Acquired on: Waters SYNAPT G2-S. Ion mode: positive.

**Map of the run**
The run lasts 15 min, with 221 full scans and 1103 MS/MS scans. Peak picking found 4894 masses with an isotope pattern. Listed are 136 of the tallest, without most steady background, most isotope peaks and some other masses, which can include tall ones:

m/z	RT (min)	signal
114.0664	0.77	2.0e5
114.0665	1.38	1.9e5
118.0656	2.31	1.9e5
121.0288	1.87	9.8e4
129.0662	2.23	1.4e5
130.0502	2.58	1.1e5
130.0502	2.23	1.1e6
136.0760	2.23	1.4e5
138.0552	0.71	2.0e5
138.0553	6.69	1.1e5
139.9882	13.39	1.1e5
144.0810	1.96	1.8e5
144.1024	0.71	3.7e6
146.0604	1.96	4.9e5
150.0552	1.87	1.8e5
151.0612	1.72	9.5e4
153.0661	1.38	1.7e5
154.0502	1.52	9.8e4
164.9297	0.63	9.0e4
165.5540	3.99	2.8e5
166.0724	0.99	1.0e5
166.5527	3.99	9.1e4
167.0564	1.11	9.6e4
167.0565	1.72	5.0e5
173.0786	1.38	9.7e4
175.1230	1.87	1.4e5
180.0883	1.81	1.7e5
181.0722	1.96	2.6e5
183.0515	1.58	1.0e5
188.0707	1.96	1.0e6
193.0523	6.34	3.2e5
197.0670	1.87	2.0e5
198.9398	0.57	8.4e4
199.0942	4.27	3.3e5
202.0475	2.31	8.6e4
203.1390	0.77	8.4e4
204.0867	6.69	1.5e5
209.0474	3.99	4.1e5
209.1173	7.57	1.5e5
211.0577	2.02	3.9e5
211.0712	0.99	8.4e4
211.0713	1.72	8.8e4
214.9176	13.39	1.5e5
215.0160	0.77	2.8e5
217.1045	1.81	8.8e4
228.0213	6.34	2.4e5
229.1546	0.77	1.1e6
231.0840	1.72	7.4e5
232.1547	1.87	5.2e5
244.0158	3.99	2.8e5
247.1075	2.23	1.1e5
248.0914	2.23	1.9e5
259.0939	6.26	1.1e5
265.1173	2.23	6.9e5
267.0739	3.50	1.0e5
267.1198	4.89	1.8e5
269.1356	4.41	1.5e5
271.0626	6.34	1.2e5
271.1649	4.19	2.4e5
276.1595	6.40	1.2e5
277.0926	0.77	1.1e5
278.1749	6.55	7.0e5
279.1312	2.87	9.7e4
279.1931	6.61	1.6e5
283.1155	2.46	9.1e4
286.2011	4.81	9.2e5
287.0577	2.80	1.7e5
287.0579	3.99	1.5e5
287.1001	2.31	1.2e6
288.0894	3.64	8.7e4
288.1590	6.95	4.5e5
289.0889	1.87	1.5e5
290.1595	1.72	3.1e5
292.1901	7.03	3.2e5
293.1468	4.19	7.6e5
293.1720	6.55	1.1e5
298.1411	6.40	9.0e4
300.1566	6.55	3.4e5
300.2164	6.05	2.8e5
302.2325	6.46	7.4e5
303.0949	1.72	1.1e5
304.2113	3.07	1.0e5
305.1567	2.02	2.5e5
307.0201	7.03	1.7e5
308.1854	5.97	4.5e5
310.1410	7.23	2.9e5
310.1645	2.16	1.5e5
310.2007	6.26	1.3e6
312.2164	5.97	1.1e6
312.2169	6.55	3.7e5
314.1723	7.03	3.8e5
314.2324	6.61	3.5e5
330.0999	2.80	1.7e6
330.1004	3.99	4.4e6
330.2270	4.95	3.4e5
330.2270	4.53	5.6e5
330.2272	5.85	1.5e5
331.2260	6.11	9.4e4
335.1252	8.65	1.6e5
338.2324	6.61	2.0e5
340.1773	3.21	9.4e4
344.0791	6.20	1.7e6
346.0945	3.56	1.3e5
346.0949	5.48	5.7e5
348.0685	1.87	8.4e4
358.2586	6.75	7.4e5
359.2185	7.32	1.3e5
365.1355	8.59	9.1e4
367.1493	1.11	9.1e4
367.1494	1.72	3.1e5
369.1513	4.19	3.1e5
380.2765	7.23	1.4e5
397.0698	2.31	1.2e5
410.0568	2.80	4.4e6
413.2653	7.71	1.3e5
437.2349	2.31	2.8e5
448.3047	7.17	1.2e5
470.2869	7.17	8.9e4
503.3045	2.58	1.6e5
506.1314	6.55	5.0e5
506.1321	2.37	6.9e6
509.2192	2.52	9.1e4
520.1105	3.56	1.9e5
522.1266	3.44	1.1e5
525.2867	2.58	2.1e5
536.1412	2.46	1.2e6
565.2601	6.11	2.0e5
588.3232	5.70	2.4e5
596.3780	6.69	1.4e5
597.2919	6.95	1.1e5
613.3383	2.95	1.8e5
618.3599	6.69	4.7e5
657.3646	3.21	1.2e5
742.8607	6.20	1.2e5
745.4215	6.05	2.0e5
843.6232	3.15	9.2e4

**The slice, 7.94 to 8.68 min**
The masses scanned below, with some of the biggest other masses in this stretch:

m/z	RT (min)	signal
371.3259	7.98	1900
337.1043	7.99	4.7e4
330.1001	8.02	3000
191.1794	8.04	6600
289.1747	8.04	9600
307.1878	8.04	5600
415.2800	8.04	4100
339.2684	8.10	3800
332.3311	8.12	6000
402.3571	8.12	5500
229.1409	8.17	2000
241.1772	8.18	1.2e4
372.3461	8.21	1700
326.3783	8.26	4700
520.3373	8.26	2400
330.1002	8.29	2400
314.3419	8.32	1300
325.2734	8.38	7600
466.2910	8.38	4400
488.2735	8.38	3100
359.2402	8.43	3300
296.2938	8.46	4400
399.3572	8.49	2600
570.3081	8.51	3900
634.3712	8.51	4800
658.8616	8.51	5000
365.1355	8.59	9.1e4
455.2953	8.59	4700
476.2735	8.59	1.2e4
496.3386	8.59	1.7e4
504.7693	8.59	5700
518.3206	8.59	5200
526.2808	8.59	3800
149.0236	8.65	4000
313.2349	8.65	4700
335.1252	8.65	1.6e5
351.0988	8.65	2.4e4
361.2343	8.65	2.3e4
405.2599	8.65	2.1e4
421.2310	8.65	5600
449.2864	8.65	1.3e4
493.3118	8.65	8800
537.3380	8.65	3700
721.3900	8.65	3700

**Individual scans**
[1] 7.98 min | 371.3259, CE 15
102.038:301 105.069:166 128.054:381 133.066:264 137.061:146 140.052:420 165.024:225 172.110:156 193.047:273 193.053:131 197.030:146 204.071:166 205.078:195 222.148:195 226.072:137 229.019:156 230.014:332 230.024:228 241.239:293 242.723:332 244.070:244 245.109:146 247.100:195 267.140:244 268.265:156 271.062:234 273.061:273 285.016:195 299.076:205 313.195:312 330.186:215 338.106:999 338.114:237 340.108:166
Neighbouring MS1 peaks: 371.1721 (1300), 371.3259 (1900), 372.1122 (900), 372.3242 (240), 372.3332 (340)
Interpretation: Best ion formula, uncertain: C21H43N2O3+. This scan alone may not settle the call. Some main peaks are unassigned, so the spectrum may be mixed. The spectrum may be mixed.

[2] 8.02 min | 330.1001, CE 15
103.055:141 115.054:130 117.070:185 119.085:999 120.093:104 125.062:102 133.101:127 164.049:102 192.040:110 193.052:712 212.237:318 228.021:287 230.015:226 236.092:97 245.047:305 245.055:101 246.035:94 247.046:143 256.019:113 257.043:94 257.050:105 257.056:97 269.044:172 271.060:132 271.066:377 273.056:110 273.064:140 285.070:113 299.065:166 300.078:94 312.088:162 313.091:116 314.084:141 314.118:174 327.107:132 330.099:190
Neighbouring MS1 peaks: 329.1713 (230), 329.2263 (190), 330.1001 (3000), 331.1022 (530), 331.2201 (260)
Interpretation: Candidate ion formulas, none certain: C17H17ClN3O2+, score 0.81. If right, neutral C17H16ClN3O2, [M+H]+. If C17H17ClN3O2+: peaks explained: 312.088 C17H15ClN3O+, 271.066 C15H12ClN2O+, 245.047 C13H10ClN2O+, 228.021 C13H7ClNO+, 193.052 C10H10ClN2+, 133.101 C10H13+, 119.085 C9H11+, 117.070 C9H9+, 115.054 C9H7+, 103.055 C8H7+.

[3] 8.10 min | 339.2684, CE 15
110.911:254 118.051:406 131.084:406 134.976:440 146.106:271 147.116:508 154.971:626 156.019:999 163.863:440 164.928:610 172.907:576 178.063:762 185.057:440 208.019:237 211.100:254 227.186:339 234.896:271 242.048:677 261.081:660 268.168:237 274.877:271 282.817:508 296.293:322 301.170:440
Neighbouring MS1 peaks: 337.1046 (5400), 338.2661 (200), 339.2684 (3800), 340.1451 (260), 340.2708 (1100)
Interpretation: Best ion formula, uncertain: C24H35O+. Another ion of the same compound would help confirm this. Some main peaks are unassigned, so the spectrum may be mixed.

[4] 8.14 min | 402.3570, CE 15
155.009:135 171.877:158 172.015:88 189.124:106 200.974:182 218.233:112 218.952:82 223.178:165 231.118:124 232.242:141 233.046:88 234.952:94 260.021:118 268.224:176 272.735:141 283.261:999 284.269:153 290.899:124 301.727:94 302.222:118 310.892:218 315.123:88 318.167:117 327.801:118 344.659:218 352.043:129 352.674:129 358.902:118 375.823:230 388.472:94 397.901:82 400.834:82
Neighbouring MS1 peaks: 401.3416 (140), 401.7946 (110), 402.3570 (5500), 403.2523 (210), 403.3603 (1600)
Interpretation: Composition C23H48NO4+; not identified further. This scan alone may not settle the call. Some main peaks are unassigned, so the spectrum may be mixed.

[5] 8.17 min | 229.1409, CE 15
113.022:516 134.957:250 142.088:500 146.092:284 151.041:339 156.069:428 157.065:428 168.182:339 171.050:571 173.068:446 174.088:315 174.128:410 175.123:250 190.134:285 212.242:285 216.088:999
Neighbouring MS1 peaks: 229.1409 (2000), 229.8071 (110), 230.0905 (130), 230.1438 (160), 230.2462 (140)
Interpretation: By mass alone: 146.092 C5H12N3O2+.

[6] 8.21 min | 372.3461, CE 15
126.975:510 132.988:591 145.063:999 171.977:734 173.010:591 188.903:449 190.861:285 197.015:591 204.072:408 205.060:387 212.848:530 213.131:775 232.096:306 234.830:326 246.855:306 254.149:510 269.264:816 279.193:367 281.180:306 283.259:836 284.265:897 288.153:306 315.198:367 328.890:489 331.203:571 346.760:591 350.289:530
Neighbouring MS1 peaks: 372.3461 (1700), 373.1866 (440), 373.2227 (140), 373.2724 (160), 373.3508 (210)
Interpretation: Best ion formula, uncertain: C22H46NO3+. This scan alone may not settle the call. Some main peaks are unassigned, so the spectrum may be mixed.

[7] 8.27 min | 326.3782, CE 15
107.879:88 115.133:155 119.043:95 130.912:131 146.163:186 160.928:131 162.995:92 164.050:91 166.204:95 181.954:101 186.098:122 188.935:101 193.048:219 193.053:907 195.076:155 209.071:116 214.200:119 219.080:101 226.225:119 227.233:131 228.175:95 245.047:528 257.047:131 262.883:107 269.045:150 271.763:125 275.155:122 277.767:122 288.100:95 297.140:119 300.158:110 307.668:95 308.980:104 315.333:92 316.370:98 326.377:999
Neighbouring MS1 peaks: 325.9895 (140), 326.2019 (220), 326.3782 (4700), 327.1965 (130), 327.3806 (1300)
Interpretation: Best ion formula, uncertain: C22H48N+. This scan alone may not settle the call. Some main peaks are unassigned, so the spectrum may be mixed.

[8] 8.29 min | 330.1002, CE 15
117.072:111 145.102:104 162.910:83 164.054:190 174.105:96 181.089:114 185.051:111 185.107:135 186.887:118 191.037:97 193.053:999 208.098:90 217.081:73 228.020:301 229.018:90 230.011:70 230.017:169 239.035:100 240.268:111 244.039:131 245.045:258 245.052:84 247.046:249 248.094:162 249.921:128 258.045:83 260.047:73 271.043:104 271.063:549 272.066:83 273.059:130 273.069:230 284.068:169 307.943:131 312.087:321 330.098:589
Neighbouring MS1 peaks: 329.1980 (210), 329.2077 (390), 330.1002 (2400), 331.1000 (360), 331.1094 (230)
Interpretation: Precursor loses C3H9NO2 to 239.035. By mass alone: 145.102 C11H13+.

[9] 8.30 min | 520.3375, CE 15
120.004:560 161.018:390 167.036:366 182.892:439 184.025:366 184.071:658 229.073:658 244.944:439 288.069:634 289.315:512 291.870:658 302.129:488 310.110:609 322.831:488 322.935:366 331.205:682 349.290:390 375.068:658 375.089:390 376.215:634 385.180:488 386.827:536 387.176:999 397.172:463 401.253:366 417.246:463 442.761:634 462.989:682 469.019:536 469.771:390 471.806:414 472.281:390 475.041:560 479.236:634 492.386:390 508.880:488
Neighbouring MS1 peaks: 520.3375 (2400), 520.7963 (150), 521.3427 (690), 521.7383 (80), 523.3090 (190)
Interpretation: Composition C26H51NO7P+; not identified further. This scan alone may not settle the call. Some main peaks are unassigned, so the spectrum may be mixed.

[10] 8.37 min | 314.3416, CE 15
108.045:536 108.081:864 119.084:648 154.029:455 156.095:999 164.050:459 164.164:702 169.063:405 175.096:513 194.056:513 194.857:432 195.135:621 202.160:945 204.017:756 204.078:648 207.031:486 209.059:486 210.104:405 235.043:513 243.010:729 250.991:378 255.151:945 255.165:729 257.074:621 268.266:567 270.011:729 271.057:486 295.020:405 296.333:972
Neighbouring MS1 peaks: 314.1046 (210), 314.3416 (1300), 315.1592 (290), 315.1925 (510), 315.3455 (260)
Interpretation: Best ion formula, uncertain: C20H44NO+. Some main peaks are unassigned, so the spectrum may be mixed. The spectrum may be mixed.

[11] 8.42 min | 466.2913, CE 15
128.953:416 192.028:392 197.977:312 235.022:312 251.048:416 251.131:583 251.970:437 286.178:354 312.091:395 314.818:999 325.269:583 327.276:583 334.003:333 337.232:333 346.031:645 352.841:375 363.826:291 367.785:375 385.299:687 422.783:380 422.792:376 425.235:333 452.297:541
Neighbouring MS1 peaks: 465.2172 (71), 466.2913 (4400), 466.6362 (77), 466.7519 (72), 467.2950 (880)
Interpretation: Composition C22H45NO7P+; not identified further. This scan alone may not settle the call. Some main peaks are unassigned, so the spectrum may be mixed.

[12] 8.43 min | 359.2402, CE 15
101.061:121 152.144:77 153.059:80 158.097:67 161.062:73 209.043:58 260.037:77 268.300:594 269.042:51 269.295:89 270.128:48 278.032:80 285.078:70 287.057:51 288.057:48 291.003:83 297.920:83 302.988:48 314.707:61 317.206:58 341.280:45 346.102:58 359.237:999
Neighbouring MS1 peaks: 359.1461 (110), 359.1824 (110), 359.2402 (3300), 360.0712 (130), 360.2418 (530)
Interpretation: By mass alone: 158.097 C11H12N+, 152.144 C10H18N+.

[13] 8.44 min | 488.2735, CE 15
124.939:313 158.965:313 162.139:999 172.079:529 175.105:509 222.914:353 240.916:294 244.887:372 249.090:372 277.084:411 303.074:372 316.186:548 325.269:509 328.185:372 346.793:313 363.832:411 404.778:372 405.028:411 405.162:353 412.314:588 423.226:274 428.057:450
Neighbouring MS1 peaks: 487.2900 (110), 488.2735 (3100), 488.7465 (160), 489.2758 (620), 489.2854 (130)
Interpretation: Best ion formula, uncertain: C22H44NNaO7P+. This scan alone may not settle the call. Some main peaks are unassigned, so the spectrum may be mixed.

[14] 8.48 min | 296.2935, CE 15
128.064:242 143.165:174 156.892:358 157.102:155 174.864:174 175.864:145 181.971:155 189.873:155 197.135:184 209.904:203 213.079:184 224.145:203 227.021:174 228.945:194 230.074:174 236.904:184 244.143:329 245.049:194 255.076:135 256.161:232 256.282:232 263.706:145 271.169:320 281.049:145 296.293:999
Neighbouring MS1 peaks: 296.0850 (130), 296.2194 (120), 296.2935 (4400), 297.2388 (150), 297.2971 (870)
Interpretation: Best ion formula, uncertain: C19H38NO+. May be an in-source fragment. Some main peaks are unassigned, so the spectrum may be mixed.

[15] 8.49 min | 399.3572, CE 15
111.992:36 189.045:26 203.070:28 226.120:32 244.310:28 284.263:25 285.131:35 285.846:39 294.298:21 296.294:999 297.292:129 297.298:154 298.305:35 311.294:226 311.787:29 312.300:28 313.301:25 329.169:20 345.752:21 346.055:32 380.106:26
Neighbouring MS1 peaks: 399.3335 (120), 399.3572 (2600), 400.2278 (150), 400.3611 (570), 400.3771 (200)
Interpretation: Best ion formula, uncertain: C23H47N2O3+. Estimated probability 0.76.
Chance of each structure for C23H46N2O3 [M+H]+: pendecamaine, CCCCCCCCCCCCCCCC(=O)NCCC[N+](C)(C)CC(=O)[O-] (49%); not listed (51%)
Peak formulas, by exact mass: 311.294 C20H39O2+ (loss of C3H8N2O); 297.292 C18H37N2O+ (loss of C5H10O2); 296.294 C19H38NO+ (loss of C4H9NO2)

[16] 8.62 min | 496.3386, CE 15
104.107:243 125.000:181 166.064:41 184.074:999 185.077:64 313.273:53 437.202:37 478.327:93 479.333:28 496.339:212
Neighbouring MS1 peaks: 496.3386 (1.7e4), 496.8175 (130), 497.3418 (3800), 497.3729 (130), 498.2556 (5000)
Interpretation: [M+H]+ of LPC 16:0, C24H50NO7P (rule-based lipid annotation).
Peak formulas, by exact mass: 496.339 C24H51NO7P+ precursor; 478.327 C24H49NO6P+ (loss of H2O); 313.273 C19H37O3+ (loss of C5H14NO4P); 184.074 C5H15NO4P+; 125.000 C2H6O4P+; 104.107 C5H14NO+

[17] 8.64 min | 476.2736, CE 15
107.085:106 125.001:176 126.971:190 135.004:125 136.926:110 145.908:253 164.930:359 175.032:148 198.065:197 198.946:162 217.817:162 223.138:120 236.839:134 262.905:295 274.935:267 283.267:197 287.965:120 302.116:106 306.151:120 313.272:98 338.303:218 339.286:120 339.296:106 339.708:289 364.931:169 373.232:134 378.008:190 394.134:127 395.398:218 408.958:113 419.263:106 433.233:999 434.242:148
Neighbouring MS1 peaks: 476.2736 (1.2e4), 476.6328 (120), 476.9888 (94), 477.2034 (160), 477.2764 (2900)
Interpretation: Composition C21H44NNaO7P+; not identified further. Another ion of the same compound would help confirm this.

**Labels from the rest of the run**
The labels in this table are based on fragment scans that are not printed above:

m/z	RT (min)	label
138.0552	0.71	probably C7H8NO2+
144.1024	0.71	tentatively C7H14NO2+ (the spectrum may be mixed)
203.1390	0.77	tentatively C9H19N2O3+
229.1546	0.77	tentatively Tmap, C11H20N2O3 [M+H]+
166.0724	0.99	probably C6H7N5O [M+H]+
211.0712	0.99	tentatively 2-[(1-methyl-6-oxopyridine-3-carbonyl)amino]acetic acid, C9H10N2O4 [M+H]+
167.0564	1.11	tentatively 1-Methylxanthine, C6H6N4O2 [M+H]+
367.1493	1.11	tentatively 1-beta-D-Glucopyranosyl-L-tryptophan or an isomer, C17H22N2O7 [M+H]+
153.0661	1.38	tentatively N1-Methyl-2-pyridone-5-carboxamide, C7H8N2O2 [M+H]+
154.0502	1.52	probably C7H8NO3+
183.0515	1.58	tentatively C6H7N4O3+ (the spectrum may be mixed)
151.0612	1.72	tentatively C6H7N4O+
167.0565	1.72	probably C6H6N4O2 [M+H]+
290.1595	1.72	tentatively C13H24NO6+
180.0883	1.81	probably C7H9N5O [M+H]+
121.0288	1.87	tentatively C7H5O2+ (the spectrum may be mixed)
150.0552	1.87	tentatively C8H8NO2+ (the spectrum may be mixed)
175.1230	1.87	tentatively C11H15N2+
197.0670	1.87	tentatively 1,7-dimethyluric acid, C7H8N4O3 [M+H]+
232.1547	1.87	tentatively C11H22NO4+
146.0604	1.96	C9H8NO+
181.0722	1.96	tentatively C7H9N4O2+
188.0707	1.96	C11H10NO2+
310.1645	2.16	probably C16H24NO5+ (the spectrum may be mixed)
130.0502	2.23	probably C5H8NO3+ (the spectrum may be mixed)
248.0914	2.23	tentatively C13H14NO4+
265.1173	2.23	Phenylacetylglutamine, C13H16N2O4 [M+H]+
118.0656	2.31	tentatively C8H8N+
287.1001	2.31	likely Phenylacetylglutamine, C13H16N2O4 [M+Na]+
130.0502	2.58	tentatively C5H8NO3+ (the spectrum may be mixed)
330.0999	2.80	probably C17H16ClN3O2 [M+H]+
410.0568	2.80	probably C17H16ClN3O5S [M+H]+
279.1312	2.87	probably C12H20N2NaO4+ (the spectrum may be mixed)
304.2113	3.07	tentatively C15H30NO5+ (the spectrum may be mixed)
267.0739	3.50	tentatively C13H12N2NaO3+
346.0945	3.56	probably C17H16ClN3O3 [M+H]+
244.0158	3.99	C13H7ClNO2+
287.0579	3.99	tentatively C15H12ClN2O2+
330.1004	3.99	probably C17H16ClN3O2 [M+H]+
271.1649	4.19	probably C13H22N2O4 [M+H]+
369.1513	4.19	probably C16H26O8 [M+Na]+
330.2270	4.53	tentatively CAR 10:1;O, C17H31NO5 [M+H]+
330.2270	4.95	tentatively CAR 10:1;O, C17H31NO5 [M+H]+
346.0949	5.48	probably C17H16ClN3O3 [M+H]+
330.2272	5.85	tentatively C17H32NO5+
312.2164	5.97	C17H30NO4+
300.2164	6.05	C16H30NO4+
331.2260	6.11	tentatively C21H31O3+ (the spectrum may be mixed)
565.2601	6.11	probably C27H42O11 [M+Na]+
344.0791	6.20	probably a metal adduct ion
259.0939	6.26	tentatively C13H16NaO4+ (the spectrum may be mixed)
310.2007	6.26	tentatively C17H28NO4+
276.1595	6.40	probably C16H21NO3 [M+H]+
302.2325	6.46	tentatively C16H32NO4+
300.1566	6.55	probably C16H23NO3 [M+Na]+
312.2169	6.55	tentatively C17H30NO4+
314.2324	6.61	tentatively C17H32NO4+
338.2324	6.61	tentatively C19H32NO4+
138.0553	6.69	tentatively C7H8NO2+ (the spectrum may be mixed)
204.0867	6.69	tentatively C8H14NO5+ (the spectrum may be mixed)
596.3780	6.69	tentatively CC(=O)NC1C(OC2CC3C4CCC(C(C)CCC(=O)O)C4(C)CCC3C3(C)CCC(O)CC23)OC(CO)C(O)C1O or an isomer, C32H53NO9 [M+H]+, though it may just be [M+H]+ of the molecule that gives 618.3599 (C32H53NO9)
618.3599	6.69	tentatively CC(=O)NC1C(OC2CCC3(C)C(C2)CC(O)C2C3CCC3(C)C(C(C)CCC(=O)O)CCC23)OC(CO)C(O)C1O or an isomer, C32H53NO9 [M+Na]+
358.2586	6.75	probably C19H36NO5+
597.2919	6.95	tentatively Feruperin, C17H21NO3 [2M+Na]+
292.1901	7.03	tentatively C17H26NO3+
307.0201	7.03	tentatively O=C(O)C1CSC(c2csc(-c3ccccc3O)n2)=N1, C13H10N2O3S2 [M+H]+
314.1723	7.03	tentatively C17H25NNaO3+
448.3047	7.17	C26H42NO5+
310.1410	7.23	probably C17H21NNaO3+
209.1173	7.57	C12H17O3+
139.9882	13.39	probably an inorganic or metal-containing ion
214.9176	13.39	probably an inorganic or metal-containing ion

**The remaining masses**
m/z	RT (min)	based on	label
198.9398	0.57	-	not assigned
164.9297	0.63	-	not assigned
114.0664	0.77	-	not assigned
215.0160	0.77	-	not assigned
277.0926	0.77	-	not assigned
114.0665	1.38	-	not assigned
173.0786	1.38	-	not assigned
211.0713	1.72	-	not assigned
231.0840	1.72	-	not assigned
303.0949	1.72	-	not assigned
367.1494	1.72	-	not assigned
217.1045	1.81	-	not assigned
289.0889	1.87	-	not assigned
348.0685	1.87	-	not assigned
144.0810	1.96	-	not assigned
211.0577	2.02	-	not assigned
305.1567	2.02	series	likely a PEG-type polymer or detergent, in a series 44.026 Da apart in neutral mass
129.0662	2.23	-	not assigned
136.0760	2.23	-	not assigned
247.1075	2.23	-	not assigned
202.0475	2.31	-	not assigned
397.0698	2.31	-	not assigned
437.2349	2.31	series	likely a PEG-type polymer or detergent, in a series 44.026 Da apart in neutral mass
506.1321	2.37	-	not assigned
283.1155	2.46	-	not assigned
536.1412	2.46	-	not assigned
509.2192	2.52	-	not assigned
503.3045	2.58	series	likely a PEG-type polymer or detergent, in a series 44.026 Da apart in neutral mass
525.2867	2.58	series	likely a PEG-type polymer or detergent, in a series 44.026 Da apart in neutral mass
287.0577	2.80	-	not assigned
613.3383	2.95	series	likely a PEG-type polymer or detergent, in a series 44.026 Da apart in neutral mass
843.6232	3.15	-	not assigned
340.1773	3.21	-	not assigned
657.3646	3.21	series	likely a PEG-type polymer or detergent, in a series 44.026 Da apart in neutral mass
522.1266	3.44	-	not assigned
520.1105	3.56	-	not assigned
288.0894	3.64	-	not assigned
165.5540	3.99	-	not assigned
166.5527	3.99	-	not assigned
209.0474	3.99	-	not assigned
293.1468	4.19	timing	probably [M+Na]+ of the molecule that gives 271.1649 (C13H22N2O4)
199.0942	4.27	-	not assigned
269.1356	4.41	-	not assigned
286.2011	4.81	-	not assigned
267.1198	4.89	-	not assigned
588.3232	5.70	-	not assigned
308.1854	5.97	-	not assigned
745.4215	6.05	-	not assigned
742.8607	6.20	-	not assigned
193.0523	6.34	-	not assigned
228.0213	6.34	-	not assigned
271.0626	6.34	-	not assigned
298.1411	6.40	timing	probably [M+Na]+ of the molecule that gives 276.1595 (C16H21NO3)
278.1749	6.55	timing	probably [M+H]+ of the molecule that gives 300.1566 (C16H23NO3)
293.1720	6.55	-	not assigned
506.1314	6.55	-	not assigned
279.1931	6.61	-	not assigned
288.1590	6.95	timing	probably [M+H]+ of the molecule that gives 597.2919 (tentatively Feruperin)
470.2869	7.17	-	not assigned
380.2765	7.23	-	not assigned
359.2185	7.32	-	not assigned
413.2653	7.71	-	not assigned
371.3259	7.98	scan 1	tentatively C21H43N2O3+ (the spectrum may be mixed)
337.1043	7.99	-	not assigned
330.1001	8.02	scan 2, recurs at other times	not assigned (perhaps background, or a peak's tail)
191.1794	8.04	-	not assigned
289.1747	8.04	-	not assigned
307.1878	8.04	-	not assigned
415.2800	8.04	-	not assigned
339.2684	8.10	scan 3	tentatively C24H35O+ (the spectrum may be mixed)
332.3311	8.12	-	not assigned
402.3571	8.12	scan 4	probably C23H48NO4+ (the spectrum may be mixed)
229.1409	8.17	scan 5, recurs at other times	not assigned (perhaps background, or a peak's tail)
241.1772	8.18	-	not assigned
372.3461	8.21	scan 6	tentatively C22H46NO3+ (the spectrum may be mixed)
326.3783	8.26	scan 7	tentatively C22H48N+ (the spectrum may be mixed)
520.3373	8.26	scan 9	probably C26H51NO7P+ (the spectrum may be mixed)
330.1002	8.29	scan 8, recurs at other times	not assigned (perhaps background, or a peak's tail)
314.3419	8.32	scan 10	tentatively C20H44NO+ (the spectrum may be mixed)
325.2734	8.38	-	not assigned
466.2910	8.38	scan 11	probably C22H45NO7P+ (the spectrum may be mixed)
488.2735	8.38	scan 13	tentatively C22H44NNaO7P+ (the spectrum may be mixed)
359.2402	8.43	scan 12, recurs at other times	not assigned (perhaps background, or a peak's tail)
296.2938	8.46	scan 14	tentatively C19H38NO+ (the spectrum may be mixed)
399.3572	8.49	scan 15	tentatively C23H47N2O3+
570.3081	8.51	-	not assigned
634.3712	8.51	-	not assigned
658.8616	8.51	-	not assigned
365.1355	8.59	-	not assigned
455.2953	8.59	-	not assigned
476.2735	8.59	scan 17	probably C21H44NNaO7P+
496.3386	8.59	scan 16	LPC 16:0, C24H50NO7P [M+H]+
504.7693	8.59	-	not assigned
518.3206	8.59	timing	probably [M+Na]+ of the molecule that gives 496.3386 (LPC 16:0)
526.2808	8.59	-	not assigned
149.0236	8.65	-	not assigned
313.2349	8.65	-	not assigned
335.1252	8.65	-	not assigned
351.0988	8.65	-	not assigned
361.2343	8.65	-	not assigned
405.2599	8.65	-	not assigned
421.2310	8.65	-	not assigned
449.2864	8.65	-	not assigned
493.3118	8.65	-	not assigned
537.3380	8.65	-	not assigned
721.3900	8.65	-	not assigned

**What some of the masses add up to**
- At 4.19 min, 2 masses probably come from one molecule, C13H22N2O4: 271.1649 [M+H]+ and 293.1468 [M+Na]+.
- At 6.40 min, 2 masses probably come from one molecule, C16H21NO3: 276.1595 [M+H]+ and 298.1411 [M+Na]+.
- At 6.55 min, 2 masses probably come from one molecule, C16H23NO3: 300.1566 [M+Na]+ and 278.1749 [M+H]+.
- At 6.95 min, 2 masses probably come from one molecule, tentatively Feruperin (C17H21NO3): 597.2919 [2M+Na]+ and 288.1590 [M+H]+.
- At 8.59 min, 2 masses probably come from one molecule, LPC 16:0 (C24H50NO7P): 496.3386 [M+H]+ and 518.3206 [M+Na]+.